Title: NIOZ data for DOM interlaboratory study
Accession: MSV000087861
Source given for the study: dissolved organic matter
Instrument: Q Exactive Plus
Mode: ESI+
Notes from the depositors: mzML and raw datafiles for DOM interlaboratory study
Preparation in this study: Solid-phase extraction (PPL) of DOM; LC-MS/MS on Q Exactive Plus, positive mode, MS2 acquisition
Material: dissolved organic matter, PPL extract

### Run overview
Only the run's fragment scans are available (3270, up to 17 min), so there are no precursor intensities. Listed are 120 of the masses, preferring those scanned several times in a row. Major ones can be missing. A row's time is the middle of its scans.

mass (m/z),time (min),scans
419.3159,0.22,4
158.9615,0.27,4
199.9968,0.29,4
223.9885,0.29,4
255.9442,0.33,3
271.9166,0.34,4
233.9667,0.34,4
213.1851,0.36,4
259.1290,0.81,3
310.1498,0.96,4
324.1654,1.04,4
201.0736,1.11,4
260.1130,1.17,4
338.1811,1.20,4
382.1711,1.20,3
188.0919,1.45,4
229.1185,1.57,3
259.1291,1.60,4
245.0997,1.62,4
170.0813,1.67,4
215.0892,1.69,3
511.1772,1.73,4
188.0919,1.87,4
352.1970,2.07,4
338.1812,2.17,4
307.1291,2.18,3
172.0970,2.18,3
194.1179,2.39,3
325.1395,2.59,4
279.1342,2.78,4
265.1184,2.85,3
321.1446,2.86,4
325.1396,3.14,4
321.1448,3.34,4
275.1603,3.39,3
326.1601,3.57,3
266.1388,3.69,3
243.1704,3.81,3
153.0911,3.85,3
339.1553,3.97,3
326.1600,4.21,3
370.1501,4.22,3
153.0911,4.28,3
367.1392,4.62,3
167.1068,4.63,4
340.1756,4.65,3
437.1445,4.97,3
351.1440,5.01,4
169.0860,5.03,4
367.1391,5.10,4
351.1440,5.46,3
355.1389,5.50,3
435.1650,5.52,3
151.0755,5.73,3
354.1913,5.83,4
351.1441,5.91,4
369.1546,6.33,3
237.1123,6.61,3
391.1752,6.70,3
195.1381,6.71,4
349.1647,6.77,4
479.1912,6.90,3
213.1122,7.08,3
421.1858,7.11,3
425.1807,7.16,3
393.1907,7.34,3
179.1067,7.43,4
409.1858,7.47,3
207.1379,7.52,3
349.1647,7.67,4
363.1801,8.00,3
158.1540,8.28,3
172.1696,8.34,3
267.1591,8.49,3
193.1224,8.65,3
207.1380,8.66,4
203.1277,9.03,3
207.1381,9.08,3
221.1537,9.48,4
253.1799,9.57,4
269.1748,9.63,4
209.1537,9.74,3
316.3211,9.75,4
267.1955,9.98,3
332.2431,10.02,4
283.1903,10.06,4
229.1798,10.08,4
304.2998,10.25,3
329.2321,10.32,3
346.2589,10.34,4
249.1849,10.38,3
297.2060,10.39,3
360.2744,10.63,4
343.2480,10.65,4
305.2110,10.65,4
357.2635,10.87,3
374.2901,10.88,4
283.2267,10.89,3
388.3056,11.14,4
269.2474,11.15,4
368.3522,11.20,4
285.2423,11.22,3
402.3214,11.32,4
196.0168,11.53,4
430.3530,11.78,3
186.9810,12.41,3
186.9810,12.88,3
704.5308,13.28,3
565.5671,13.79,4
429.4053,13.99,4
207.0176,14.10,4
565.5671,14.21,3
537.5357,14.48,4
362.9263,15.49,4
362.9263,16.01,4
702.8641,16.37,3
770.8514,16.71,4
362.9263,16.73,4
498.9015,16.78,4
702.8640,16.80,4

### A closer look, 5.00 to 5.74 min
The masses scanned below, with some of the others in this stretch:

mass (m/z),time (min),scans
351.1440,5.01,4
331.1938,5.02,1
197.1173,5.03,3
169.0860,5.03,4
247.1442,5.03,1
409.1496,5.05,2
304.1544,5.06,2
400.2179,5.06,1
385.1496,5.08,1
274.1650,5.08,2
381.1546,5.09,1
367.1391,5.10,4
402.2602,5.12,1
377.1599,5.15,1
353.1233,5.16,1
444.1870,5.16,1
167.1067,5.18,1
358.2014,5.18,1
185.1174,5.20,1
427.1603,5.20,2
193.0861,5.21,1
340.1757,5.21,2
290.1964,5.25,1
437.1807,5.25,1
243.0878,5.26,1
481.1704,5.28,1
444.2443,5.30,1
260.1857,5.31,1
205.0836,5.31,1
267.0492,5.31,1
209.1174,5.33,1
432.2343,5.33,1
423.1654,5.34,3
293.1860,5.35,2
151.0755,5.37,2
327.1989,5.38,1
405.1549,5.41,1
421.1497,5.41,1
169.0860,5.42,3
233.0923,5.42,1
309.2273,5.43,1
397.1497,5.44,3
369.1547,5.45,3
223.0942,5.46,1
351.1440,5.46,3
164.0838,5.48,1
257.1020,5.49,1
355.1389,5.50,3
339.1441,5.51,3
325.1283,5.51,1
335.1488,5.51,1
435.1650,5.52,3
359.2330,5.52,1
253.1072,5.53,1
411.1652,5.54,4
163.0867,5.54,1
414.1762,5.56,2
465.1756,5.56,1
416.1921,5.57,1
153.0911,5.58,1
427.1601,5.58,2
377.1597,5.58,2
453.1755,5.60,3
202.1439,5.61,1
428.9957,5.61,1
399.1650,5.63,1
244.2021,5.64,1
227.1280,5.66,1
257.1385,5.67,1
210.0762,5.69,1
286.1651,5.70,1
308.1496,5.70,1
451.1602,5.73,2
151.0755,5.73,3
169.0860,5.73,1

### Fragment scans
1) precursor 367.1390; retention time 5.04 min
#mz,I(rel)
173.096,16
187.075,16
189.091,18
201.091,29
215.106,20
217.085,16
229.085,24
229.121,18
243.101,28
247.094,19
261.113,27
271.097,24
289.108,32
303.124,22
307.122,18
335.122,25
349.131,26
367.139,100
Likely formula C18H22O8 ([M+H]+, ion C18H23O8+).
Peak formulas, by exact mass: 367.139 = precursor | 303.124 = C17H19O5+ (CH2O2 + H2O lost) | 289.108 = C16H17O5+ (C2H6O3 lost) | 271.097 = C16H15O4+ | 261.113 = C15H17O4+ | 201.091 = C13H13O2+ | 189.091 = C12H13O2+ | 187.075 = C12H11O2+ | 173.096 = C12H13O+

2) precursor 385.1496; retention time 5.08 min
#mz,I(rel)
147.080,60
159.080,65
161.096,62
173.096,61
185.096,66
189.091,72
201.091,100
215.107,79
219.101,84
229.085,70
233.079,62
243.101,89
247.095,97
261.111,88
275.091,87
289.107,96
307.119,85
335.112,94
Best ion formula, uncertain: C18H25O9+.
Peak formulas, by exact mass: 307.119 = C16H19O6+ (C2H6O3 lost) | 289.107 = C16H17O5+ | 275.091 = C15H15O5+ | 215.107 = C14H15O2+ | 201.091 = C13H13O2+ | 189.091 = C12H13O2+ | 185.096 = C13H13O+ | 173.096 = C12H13O+ | 161.096 = C11H13O+ | 159.080 = C11H11O+ | 147.080 = C10H11O+

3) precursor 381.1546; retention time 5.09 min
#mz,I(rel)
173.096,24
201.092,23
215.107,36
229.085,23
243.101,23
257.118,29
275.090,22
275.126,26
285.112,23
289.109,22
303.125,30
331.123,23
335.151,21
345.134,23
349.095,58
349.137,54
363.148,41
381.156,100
Best ion formula, uncertain: C19H25O8+.
Peak formulas, by exact mass: 381.156 = precursor | 345.134 = C19H21O6+ (2 H2O lost) | 289.109 = C16H17O5+ (C3H8O3 lost) | 257.118 = C16H17O3+ | 215.107 = C14H15O2+ | 201.092 = C13H13O2+ | 173.096 = C12H13O+
Chance of each structure for C19H24O8 [M+H]+: 3,15-Diacetyldeoxynivalenol, CC(=O)OCC12C(C=C(C)C(=O)C1O)OC1C(OC(C)=O)CC2(C)C12CO2 21% | not listed 79%

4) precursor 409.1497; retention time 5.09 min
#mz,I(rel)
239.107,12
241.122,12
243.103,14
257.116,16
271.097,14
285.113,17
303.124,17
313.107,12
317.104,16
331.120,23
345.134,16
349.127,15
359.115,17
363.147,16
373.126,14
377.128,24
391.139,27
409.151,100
Likely formula C20H24O9 ([M+H]+, ion C20H25O9+).
Peak formulas, by exact mass: 409.151 = precursor | 391.139 = C20H23O8+ (H2O lost) | 345.134 = C19H21O6+ (CH2O2 + H2O lost) | 331.120 = C18H19O6+ (C2H6O3 lost) | 317.104 = C17H17O6+ (C3H8O3 lost) | 303.124 = C17H19O5+ | 285.113 = C17H17O4+ | 271.097 = C16H15O4+ | 243.103 = C15H15O3+ | 241.122 = C16H17O2+ | 239.107 = C16H15O2+

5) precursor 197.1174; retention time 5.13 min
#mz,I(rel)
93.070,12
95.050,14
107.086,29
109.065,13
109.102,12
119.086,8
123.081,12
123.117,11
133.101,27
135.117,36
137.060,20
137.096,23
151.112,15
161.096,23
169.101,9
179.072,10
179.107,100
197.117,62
Likely Loliolide, CC1(C)CC(O)CC2(C)OC(=O)C=C12 (C11H16O3, [M+H]+).
Peak formulas, by exact mass: 197.117 = precursor | 179.107 = C11H15O2+ (H2O lost) | 161.096 = C11H13O+ (2 H2O lost) | 151.112 = C10H15O+ (CH2O2 lost) | 137.096 = C9H13O+ (C2H4O2 lost) | 137.060 = C8H9O2+ (C3H8O lost) | 135.117 = C10H15+ (CH2O3 lost) | 133.101 = C10H13+ (CH2O2 + H2O lost) | 123.117 = C9H15+ (C2H2O3 lost) | 123.081 = C8H11O+ (C3H6O2 lost) | 119.086 = C9H11+ (C2H6O3 lost) | 109.102 = C8H13+ (C3H4O3 lost) | 109.065 = C7H9O+ (C4H8O2 lost) | 107.086 = C8H11+ (C3H6O3 lost) | 95.050 = C6H7O+ | 93.070 = C7H9+
Chance of each structure for C11H16O3 [M+H]+: Loliolide, CC1(C)CC(O)CC2(C)OC(=O)C=C12 70% | not listed 30%

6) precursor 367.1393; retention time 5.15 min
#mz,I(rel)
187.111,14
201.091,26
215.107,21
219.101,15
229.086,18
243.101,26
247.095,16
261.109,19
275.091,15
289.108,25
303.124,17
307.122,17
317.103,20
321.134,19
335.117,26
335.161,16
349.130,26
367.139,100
Likely formula C18H22O8 ([M+H]+, ion C18H23O8+).
Peak formulas, by exact mass: 367.139 = precursor | 321.134 = C17H21O6+ (CH2O2 lost) | 317.103 = C17H17O6+ | 303.124 = C17H19O5+ (CH2O2 + H2O lost) | 289.108 = C16H17O5+ (C2H6O3 lost) | 243.101 = C15H15O3+ | 229.086 = C14H13O3+ | 215.107 = C14H15O2+ | 201.091 = C13H13O2+ | 187.111 = C13H15O+

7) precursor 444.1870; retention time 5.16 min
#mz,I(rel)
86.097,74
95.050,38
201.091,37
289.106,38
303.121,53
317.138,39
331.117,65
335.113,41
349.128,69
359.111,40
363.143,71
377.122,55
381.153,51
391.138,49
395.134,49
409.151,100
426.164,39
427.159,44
Best ion formula, uncertain: C20H30NO10+.
Peak formulas, by exact mass: 409.151 = C20H25O9+ (H2O + NH3 lost) | 395.134 = C19H23O9+ | 335.113 = C17H19O7+ | 317.138 = C18H21O5+ | 201.091 = C13H13O2+ | 95.050 = C6H7O+

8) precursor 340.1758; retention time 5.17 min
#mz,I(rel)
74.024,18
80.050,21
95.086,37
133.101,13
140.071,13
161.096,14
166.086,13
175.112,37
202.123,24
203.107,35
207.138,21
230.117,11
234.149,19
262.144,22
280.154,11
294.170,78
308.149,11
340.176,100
Likely formula C17H25NO6 ([M+H]+, ion C17H26NO6+).
Peak formulas, by exact mass: 340.176 = precursor | 308.149 = C16H22NO5+ (CH4O lost) | 280.154 = C15H22NO4+ (C2H4O2 lost) | 262.144 = C15H20NO3+ (C2H6O3 lost) | 234.149 = C14H20NO2+ | 230.117 = C14H16NO2+ | 207.138 = C13H19O2+ | 203.107 = C13H15O2+ | 202.123 = C13H16NO+ | 175.112 = C12H15O+ | 166.086 = C9H12NO2+ | 161.096 = C11H13O+ | 140.071 = C7H10NO2+ | 133.101 = C10H13+ | 95.086 = C7H11+ | 80.050 = C5H6N+ | 74.024 = C2H4NO2+

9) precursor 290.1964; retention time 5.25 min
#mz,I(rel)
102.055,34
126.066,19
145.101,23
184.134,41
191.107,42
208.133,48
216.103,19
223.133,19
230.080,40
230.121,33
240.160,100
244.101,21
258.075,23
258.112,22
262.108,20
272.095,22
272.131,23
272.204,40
Best ion formula, uncertain: C14H28NO5+. This spectrum alone may not be enough to confirm it.
Peak formulas, by exact mass: 240.160 = C13H22NO3+ | 223.133 = C13H19O3+ | 208.133 = C12H18NO2+ | 191.107 = C12H15O2+ | 184.134 = C10H18NO2+ | 145.101 = C11H13+

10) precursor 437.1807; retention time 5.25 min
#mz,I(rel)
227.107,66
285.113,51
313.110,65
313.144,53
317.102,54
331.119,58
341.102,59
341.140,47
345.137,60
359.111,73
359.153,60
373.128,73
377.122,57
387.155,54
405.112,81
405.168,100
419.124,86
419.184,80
Best ion formula, uncertain: C22H29O9+. This spectrum alone may not be enough to confirm it.
Peak formulas, by exact mass: 341.140 = C20H21O5+ | 341.102 = C19H17O6+ | 331.119 = C18H19O6+ | 317.102 = C17H17O6+ | 313.144 = C19H21O4+ | 285.113 = C17H17O4+ | 227.107 = C15H15O2+

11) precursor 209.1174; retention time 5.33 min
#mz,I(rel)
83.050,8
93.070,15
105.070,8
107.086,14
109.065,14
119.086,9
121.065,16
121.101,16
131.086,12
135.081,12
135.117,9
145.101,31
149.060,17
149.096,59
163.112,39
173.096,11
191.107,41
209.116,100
Tentatively 12-hydroxyjasmonic acid, O=C(O)CC1CCC(=O)C1CC=CCCO or a related isomer (C12H18O4, [M+H-H2O]+).
Peak formulas, by exact mass: 209.116 = precursor | 191.107 = C12H15O2+ (H2O lost) | 173.096 = C12H13O+ (2 H2O lost) | 163.112 = C11H15O+ (CH2O2 lost) | 149.096 = C10H13O+ (C2H4O2 lost) | 149.060 = C9H9O2+ (C3H8O lost) | 145.101 = C11H13+ (CH2O2 + H2O lost) | 135.117 = C10H15+ (C2H2O3 lost) | 135.081 = C9H11O+ (C3H6O2 lost) | 131.086 = C10H11+ (C2H6O3 lost) | 121.101 = C9H13+ (C3H4O3 lost) | 121.065 = C8H9O+ (C4H8O2 lost) | 119.086 = C9H11+ (C3H6O3 lost) | 109.065 = C7H9O+ | 107.086 = C8H11+ | 105.070 = C8H9+ | 93.070 = C7H9+ | 83.050 = C5H7O+
Chance of each structure for C12H18O4 [M+H-H2O]+: 12-hydroxyjasmonic acid, O=C(O)CC1CCC(=O)C1CC=CCCO 22% | 4'-hydroxyjasmonic acid, CC(O)C=CCC1C(=O)CCC1CC(=O)O 6% | not listed 72%

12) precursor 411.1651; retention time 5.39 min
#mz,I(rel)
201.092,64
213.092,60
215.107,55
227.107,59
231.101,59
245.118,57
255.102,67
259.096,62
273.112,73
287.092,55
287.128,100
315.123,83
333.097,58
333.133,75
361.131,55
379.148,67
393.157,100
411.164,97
Likely formula C20H26O9 ([M+H]+, ion C20H27O9+).
Peak formulas, by exact mass: 411.164 = precursor | 333.097 = C17H17O7+ | 315.123 = C18H19O5+ | 287.128 = C17H19O4+ | 273.112 = C16H17O4+ | 245.118 = C15H17O3+ | 231.101 = C14H15O3+ | 227.107 = C15H15O2+ | 215.107 = C14H15O2+ | 213.092 = C14H13O2+ | 201.092 = C13H13O2+
Chance of each structure for C20H26O9 [M+H]+: COC(=O)C(C)C1OC(=O)C=C2C1C(O)C1OC(=O)C3(C)CC(O)C(O)C2(C)C13 (in silico) 7% | COC(=O)C(C)C1OC(=O)CC2C1C(O)C1OC(=O)C3(C)C(O)C4OC4C2(C)C13 (in silico) 3% | not listed 90%

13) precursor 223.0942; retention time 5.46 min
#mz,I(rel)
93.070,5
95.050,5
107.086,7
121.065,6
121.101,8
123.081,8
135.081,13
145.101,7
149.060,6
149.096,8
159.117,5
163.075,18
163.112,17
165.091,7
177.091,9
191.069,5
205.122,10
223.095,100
Likely formula C10H16O4 ([M+Na]+, ion C10H16NaO4+).
Peak formulas, by exact mass: 223.095 = precursor | 191.069 = C9H12NaO3+ (CH4O lost) | 165.091 = C10H13O2+ | 163.075 = C10H11O2+ | 149.096 = C10H13O+ | 149.060 = C9H9O2+ | 135.081 = C9H11O+ | 123.081 = C8H11O+ | 121.101 = C9H13+ | 121.065 = C8H9O+ | 107.086 = C8H11+ | 95.050 = C6H7O+ | 93.070 = C7H9+
Chance of each structure for C10H16O4 [M+Na]+: Camphoric acid, CC1(C(=O)O)CCC(C(=O)O)C1(C)C 10% | not listed 90%

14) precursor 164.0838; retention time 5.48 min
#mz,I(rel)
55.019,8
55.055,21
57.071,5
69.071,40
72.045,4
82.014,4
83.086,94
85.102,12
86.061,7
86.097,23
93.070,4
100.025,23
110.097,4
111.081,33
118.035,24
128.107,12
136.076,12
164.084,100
Losses from the precursor: HCl to 128.107. Small ions: 128.107 C7H14NO+, 111.081 C7H11O+, 86.097 C5H12N+, 86.061 C4H8NO+, 85.102 C6H13+, 83.086 C6H11+, 69.071 C5H9+. Possible markers: 86.097 (leucine or isoleucine immonium). No confident formula. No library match.

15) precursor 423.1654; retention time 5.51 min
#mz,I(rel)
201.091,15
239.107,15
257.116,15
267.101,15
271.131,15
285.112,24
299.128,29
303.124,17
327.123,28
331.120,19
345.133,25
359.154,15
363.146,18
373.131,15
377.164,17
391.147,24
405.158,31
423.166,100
Likely formula C21H26O9 ([M+H]+, ion C21H27O9+).
Peak formulas, by exact mass: 423.166 = precursor | 345.133 = C19H21O6+ (C2H6O3 lost) | 327.123 = C19H19O5+ | 303.124 = C17H19O5+ | 299.128 = C18H19O4+ | 285.112 = C17H17O4+ | 239.107 = C16H15O2+ | 201.091 = C13H13O2+

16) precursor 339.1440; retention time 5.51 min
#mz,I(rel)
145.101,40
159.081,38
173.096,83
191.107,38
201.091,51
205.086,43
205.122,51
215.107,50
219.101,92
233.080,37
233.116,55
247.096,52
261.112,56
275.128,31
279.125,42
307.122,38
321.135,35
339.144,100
Likely formula C17H22O7 ([M+H]+, ion C17H23O7+).
Peak formulas, by exact mass: 339.144 = precursor | 321.135 = C17H21O6+ (H2O lost) | 275.128 = C16H19O4+ (CH2O2 + H2O lost) | 261.112 = C15H17O4+ (C2H6O3 lost) | 215.107 = C14H15O2+ | 205.122 = C13H17O2+ | 205.086 = C12H13O3+ | 201.091 = C13H13O2+ | 191.107 = C12H15O2+ | 173.096 = C12H13O+ | 159.081 = C11H11O+ | 145.101 = C11H13+

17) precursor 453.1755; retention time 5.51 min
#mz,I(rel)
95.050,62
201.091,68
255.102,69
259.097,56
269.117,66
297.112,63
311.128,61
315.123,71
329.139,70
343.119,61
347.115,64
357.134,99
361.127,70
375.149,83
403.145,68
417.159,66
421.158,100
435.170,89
Likely formula C22H28O10 ([M+H]+, ion C22H29O10+).
Peak formulas, by exact mass: 357.134 = C20H21O6+ | 343.119 = C19H19O6+ | 329.139 = C19H21O5+ | 315.123 = C18H19O5+ | 311.128 = C19H19O4+ | 269.117 = C17H17O3+ | 259.097 = C15H15O4+ | 255.102 = C16H15O3+ | 95.050 = C6H7O+

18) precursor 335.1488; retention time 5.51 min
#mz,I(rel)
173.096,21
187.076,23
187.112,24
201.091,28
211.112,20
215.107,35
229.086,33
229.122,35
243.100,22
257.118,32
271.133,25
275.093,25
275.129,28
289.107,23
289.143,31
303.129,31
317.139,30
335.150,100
Likely formula C18H22O6 ([M+H]+, ion C18H23O6+).
Peak formulas, by exact mass: 335.150 = precursor | 317.139 = C18H21O5+ (H2O lost) | 289.143 = C17H21O4+ (CH2O2 lost) | 275.129 = C16H19O4+ (C2H4O2 lost) | 275.093 = C15H15O5+ (C3H8O lost) | 271.133 = C17H19O3+ (CH2O2 + H2O lost) | 257.118 = C16H17O3+ (C2H6O3 lost) | 229.086 = C14H13O3+ | 215.107 = C14H15O2+ | 211.112 = C15H15O+ | 201.091 = C13H13O2+ | 187.112 = C13H15O+ | 187.076 = C12H11O2+ | 173.096 = C12H13O+

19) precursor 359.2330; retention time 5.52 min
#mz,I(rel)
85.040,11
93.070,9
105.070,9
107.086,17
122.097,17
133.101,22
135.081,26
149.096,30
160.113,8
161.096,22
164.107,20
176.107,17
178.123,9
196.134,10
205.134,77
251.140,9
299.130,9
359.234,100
Ion formula C21H31N2O3+; adduct and structure open. This scan alone may not settle the call.
Peak formulas, by exact mass: 359.234 = precursor | 251.140 = C13H19N2O3+ | 205.134 = C12H17N2O+ | 196.134 = C11H18NO2+ | 178.123 = C11H16NO+ | 176.107 = C11H14NO+ | 164.107 = C10H14NO+ | 161.096 = C11H13O+ | 160.113 = C11H14N+ | 149.096 = C10H13O+ | 135.081 = C9H11O+ | 133.101 = C10H13+ | 122.097 = C8H12N+ | 107.086 = C8H11+ | 105.070 = C8H9+ | 93.070 = C7H9+ | 85.040 = C3H5N2O+

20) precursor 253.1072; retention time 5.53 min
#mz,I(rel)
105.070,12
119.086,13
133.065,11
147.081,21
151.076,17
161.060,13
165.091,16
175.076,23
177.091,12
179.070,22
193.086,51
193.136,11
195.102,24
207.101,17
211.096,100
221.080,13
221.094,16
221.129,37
Losses from the precursor: C2H2O to 211.096, C2H4O2 to 193.086. Small ions: 147.081 C10H11O+, 119.086 C9H11+, 105.070 C8H9+. No confident formula. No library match.

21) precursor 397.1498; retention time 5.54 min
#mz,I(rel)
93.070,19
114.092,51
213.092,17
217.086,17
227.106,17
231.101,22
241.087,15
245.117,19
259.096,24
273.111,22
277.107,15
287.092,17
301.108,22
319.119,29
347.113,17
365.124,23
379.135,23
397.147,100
Losses from the precursor: CH4O to 365.124. Small ions: 114.092 C6H12NO+, 93.070 C7H9+. No confident formula. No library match.

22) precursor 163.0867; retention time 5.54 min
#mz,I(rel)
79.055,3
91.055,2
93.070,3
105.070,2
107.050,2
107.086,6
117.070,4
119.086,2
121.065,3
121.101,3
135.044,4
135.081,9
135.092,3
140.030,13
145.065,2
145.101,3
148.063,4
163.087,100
Best ion formula, uncertain: C9H11N2O+.

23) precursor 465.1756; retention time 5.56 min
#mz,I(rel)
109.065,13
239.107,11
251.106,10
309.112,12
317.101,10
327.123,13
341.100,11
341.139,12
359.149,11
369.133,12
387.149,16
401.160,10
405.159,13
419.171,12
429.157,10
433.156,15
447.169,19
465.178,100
Ion formula C23H29O10+; adduct and structure open.
Peak formulas, by exact mass: 465.178 = precursor | 419.171 = C22H27O8+ (CH2O2 lost) | 401.160 = C22H25O7+ (CH2O2 + H2O lost) | 359.149 = C20H23O6+ | 341.139 = C20H21O5+ | 327.123 = C19H19O5+ | 239.107 = C16H15O2+ | 109.065 = C7H9O+

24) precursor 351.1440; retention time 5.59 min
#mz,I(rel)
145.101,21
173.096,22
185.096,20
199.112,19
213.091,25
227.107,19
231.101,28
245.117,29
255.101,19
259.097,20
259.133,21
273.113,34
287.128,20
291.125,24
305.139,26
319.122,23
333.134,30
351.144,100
Likely formula C18H22O7 ([M+H]+, ion C18H23O7+).
Peak formulas, by exact mass: 351.144 = precursor | 333.134 = C18H21O6+ (H2O lost) | 305.139 = C17H21O5+ (CH2O2 lost) | 287.128 = C17H19O4+ (CH2O2 + H2O lost) | 273.113 = C16H17O4+ (C2H6O3 lost) | 259.133 = C16H19O3+ (C2H4O4 lost) | 259.097 = C15H15O4+ (C3H8O3 lost) | 255.101 = C16H15O3+ | 245.117 = C15H17O3+ | 227.107 = C15H15O2+ | 213.091 = C14H13O2+ | 199.112 = C14H15O+ | 185.096 = C13H13O+ | 173.096 = C12H13O+ | 145.101 = C11H13+

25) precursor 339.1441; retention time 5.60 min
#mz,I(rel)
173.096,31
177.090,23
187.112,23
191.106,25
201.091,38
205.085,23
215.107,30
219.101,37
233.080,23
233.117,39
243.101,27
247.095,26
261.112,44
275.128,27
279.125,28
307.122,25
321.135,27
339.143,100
Likely formula C17H22O7 ([M+H]+, ion C17H23O7+).
Peak formulas, by exact mass: 339.143 = precursor | 275.128 = C16H19O4+ (CH2O2 + H2O lost) | 243.101 = C15H15O3+ | 215.107 = C14H15O2+ | 201.091 = C13H13O2+ | 191.106 = C12H15O2+ | 187.112 = C13H15O+ | 173.096 = C12H13O+

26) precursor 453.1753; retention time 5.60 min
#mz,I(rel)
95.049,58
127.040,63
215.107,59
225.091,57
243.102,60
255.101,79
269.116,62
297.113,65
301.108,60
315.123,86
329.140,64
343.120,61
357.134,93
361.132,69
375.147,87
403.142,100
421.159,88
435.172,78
Likely formula C22H28O10 ([M+H]+, ion C22H29O10+). This scan alone may not settle the call.
Peak formulas, by exact mass: 357.134 = C20H21O6+ | 329.140 = C19H21O5+ | 315.123 = C18H19O5+ | 301.108 = C17H17O5+ | 243.102 = C15H15O3+ | 225.091 = C15H13O2+ | 215.107 = C14H15O2+ | 127.040 = C6H7O3+ | 95.049 = C6H7O+
Chance of each structure for C22H28O10 [M+H]+: COC(C)=C1C(=O)OC2(C1OC)C1OC1C1(O)C3C(=O)OC(C(OC)C12C)C31OC1(C)C (in silico) 4% | CCOC(=O)C12OCC34C(CC5C(C)=C(O)C(=O)CC5(C)C3C(O)C1O)OC(=O)CC24O 4% | COC1C2OC(=O)C(C2(O)C(C)C)C2(O)C3OC3C3(CC(=C(C)OC(C)=O)C(=O)O3)C12C (in silico) 3% | not listed 89%

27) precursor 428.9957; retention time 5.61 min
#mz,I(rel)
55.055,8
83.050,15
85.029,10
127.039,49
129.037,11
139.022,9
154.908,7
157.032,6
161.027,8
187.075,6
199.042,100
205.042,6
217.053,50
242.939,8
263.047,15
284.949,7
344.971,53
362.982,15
Small ions: 127.039 C6H7O3+, 85.029 C4H5O2+, 83.050 C5H7O+. No confident formula. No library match.

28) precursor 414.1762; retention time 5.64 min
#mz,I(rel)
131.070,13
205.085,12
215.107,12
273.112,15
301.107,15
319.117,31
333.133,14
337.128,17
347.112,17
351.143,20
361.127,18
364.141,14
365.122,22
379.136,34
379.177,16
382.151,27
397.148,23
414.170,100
Losses from the precursor: CH4O to 382.151. Small ions: 131.070 C6H11O3+. No confident formula. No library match.

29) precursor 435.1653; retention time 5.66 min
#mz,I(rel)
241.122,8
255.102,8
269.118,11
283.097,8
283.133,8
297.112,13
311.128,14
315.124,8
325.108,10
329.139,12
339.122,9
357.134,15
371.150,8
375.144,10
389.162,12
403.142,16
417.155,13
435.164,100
Appears at about the same time as scan 17, and the two masses fit one molecule, C22H28O10, as [M+H]+ there and [M+H-H2O]+ here. That would make the ion C22H27O9+.
Peak formulas, by exact mass: 435.164 = precursor | 417.155 = C22H25O8+ (H2O lost) | 375.144 = C20H23O7+ (C2H4O2 lost) | 371.150 = C21H23O6+ (CH2O2 + H2O lost) | 357.134 = C20H21O6+ (C2H6O3 lost) | 329.139 = C19H21O5+ | 325.108 = C19H17O5+ | 315.124 = C18H19O5+ | 311.128 = C19H19O4+ | 297.112 = C18H17O4+ | 283.133 = C18H19O3+ | 283.097 = C17H15O4+ | 269.118 = C17H17O3+ | 255.102 = C16H15O3+ | 241.122 = C16H17O2+

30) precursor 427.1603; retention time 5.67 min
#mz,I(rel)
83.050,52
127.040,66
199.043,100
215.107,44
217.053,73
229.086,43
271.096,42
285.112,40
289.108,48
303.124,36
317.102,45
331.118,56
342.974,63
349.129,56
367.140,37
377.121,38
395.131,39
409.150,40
Losses from the precursor: H2O to 409.150, C2H4O2 to 367.140. Small ions: 127.040 C6H7O3+, 83.050 C5H7O+. No confident formula. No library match.

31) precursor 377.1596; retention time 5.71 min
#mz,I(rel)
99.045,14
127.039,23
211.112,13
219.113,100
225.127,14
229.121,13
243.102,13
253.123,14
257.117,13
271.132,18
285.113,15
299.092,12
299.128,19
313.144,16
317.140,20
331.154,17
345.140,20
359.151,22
Losses from the precursor: H2O to 359.151, CH2O2 to 331.154, C2H4O2 to 317.140, CH2O2 + H2O to 313.144. Small ions: 127.039 C6H7O3+, 99.045 C5H7O2+. No confident formula. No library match.

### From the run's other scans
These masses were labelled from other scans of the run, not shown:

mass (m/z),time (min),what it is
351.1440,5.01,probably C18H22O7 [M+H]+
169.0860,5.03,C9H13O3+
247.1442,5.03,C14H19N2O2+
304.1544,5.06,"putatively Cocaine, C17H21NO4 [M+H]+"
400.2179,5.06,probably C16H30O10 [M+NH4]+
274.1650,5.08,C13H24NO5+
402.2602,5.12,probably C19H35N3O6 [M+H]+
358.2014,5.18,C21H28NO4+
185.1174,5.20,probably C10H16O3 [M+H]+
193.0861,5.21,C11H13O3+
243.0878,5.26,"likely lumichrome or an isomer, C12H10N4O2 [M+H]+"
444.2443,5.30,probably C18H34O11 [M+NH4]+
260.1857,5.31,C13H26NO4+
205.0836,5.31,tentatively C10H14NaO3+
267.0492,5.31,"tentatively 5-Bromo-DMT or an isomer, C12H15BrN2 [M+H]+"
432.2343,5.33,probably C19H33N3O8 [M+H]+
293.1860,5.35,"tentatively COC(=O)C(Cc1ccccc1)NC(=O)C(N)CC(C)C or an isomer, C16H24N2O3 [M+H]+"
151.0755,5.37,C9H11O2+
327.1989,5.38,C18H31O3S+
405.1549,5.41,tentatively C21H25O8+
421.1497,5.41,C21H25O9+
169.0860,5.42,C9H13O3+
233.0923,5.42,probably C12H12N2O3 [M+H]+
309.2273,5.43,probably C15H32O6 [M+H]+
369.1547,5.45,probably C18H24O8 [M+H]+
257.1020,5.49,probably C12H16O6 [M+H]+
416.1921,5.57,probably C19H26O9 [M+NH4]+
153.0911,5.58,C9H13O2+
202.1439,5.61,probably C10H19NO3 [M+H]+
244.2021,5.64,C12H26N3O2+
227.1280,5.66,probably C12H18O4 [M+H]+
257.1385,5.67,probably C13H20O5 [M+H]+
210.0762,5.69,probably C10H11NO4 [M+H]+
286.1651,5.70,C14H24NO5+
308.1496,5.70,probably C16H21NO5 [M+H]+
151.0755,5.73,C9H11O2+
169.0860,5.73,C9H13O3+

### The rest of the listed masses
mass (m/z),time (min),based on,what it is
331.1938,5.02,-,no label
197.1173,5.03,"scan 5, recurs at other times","likely Loliolide, C11H16O3 [M+H]+ (perhaps background, or a peak's tail)"
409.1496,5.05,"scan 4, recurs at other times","probably C20H24O9 [M+H]+ (perhaps background, or a peak's tail)"
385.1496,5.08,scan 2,tentatively C18H25O9+
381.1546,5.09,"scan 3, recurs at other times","tentatively C19H25O8+ (perhaps background, or a peak's tail)"
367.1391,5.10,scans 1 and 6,probably C18H22O8 [M+H]+
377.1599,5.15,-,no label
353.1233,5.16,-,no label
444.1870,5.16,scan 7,tentatively C20H30NO10+
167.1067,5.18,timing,probably [M+H-H2O]+ of the molecule that gives 185.1174 (C10H16O3)
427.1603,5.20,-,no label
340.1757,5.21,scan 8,probably C17H25NO6 [M+H]+
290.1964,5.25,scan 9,tentatively C14H28NO5+
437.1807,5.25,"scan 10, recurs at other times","tentatively C22H29O9+ (perhaps background, or a peak's tail)"
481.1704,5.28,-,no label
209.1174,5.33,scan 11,"tentatively 12-hydroxyjasmonic acid or an isomer, C12H18O4 [M+H-H2O]+"
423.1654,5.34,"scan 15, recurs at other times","probably C21H26O9 [M+H]+ (perhaps background, or a peak's tail)"
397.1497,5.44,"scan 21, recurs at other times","no label (perhaps background, or a peak's tail)"
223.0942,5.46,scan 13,probably C10H16O4 [M+Na]+
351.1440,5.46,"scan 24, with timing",probably [M+H-H2O]+ of the molecule that gives 369.1547 (C18H24O8)
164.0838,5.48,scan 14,no label
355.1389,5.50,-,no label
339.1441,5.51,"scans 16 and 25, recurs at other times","probably C17H22O7 [M+H]+ (perhaps background, or a peak's tail)"
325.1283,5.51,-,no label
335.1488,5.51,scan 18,probably C18H22O6 [M+H]+
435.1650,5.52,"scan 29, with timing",probably [M+H-H2O]+ of the molecule that gives 453.1755 (C22H28O10)
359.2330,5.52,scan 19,probably C21H31N2O3+
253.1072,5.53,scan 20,no label
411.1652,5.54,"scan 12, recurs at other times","probably C20H26O9 [M+H]+ (perhaps background, or a peak's tail)"
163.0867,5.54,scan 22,tentatively C9H11N2O+
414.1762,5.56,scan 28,no label
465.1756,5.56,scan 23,C23H29O10+
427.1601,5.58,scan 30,no label
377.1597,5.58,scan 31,no label
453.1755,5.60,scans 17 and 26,probably C22H28O10 [M+H]+
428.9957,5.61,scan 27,no label
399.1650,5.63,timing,probably [M+H]+ of the molecule that gives 416.1921 (C19H26O9)
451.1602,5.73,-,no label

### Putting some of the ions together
- At 5.20 min, 2 masses probably come from one molecule, C10H16O3: 185.1174 [M+H]+ and 167.1067 [M+H-H2O]+.
- At 5.45 min, 2 masses probably come from one molecule, C18H24O8: 369.1547 [M+H]+ and 351.1440 [M+H-H2O]+.
- At 5.57 min, 2 masses probably come from one molecule, C19H26O9: 416.1921 [M+NH4]+ and 399.1650 [M+H]+.
- At 5.60 min, 2 masses probably come from one molecule, C22H28O10: 453.1755 [M+H]+ and 435.1650 [M+H-H2O]+.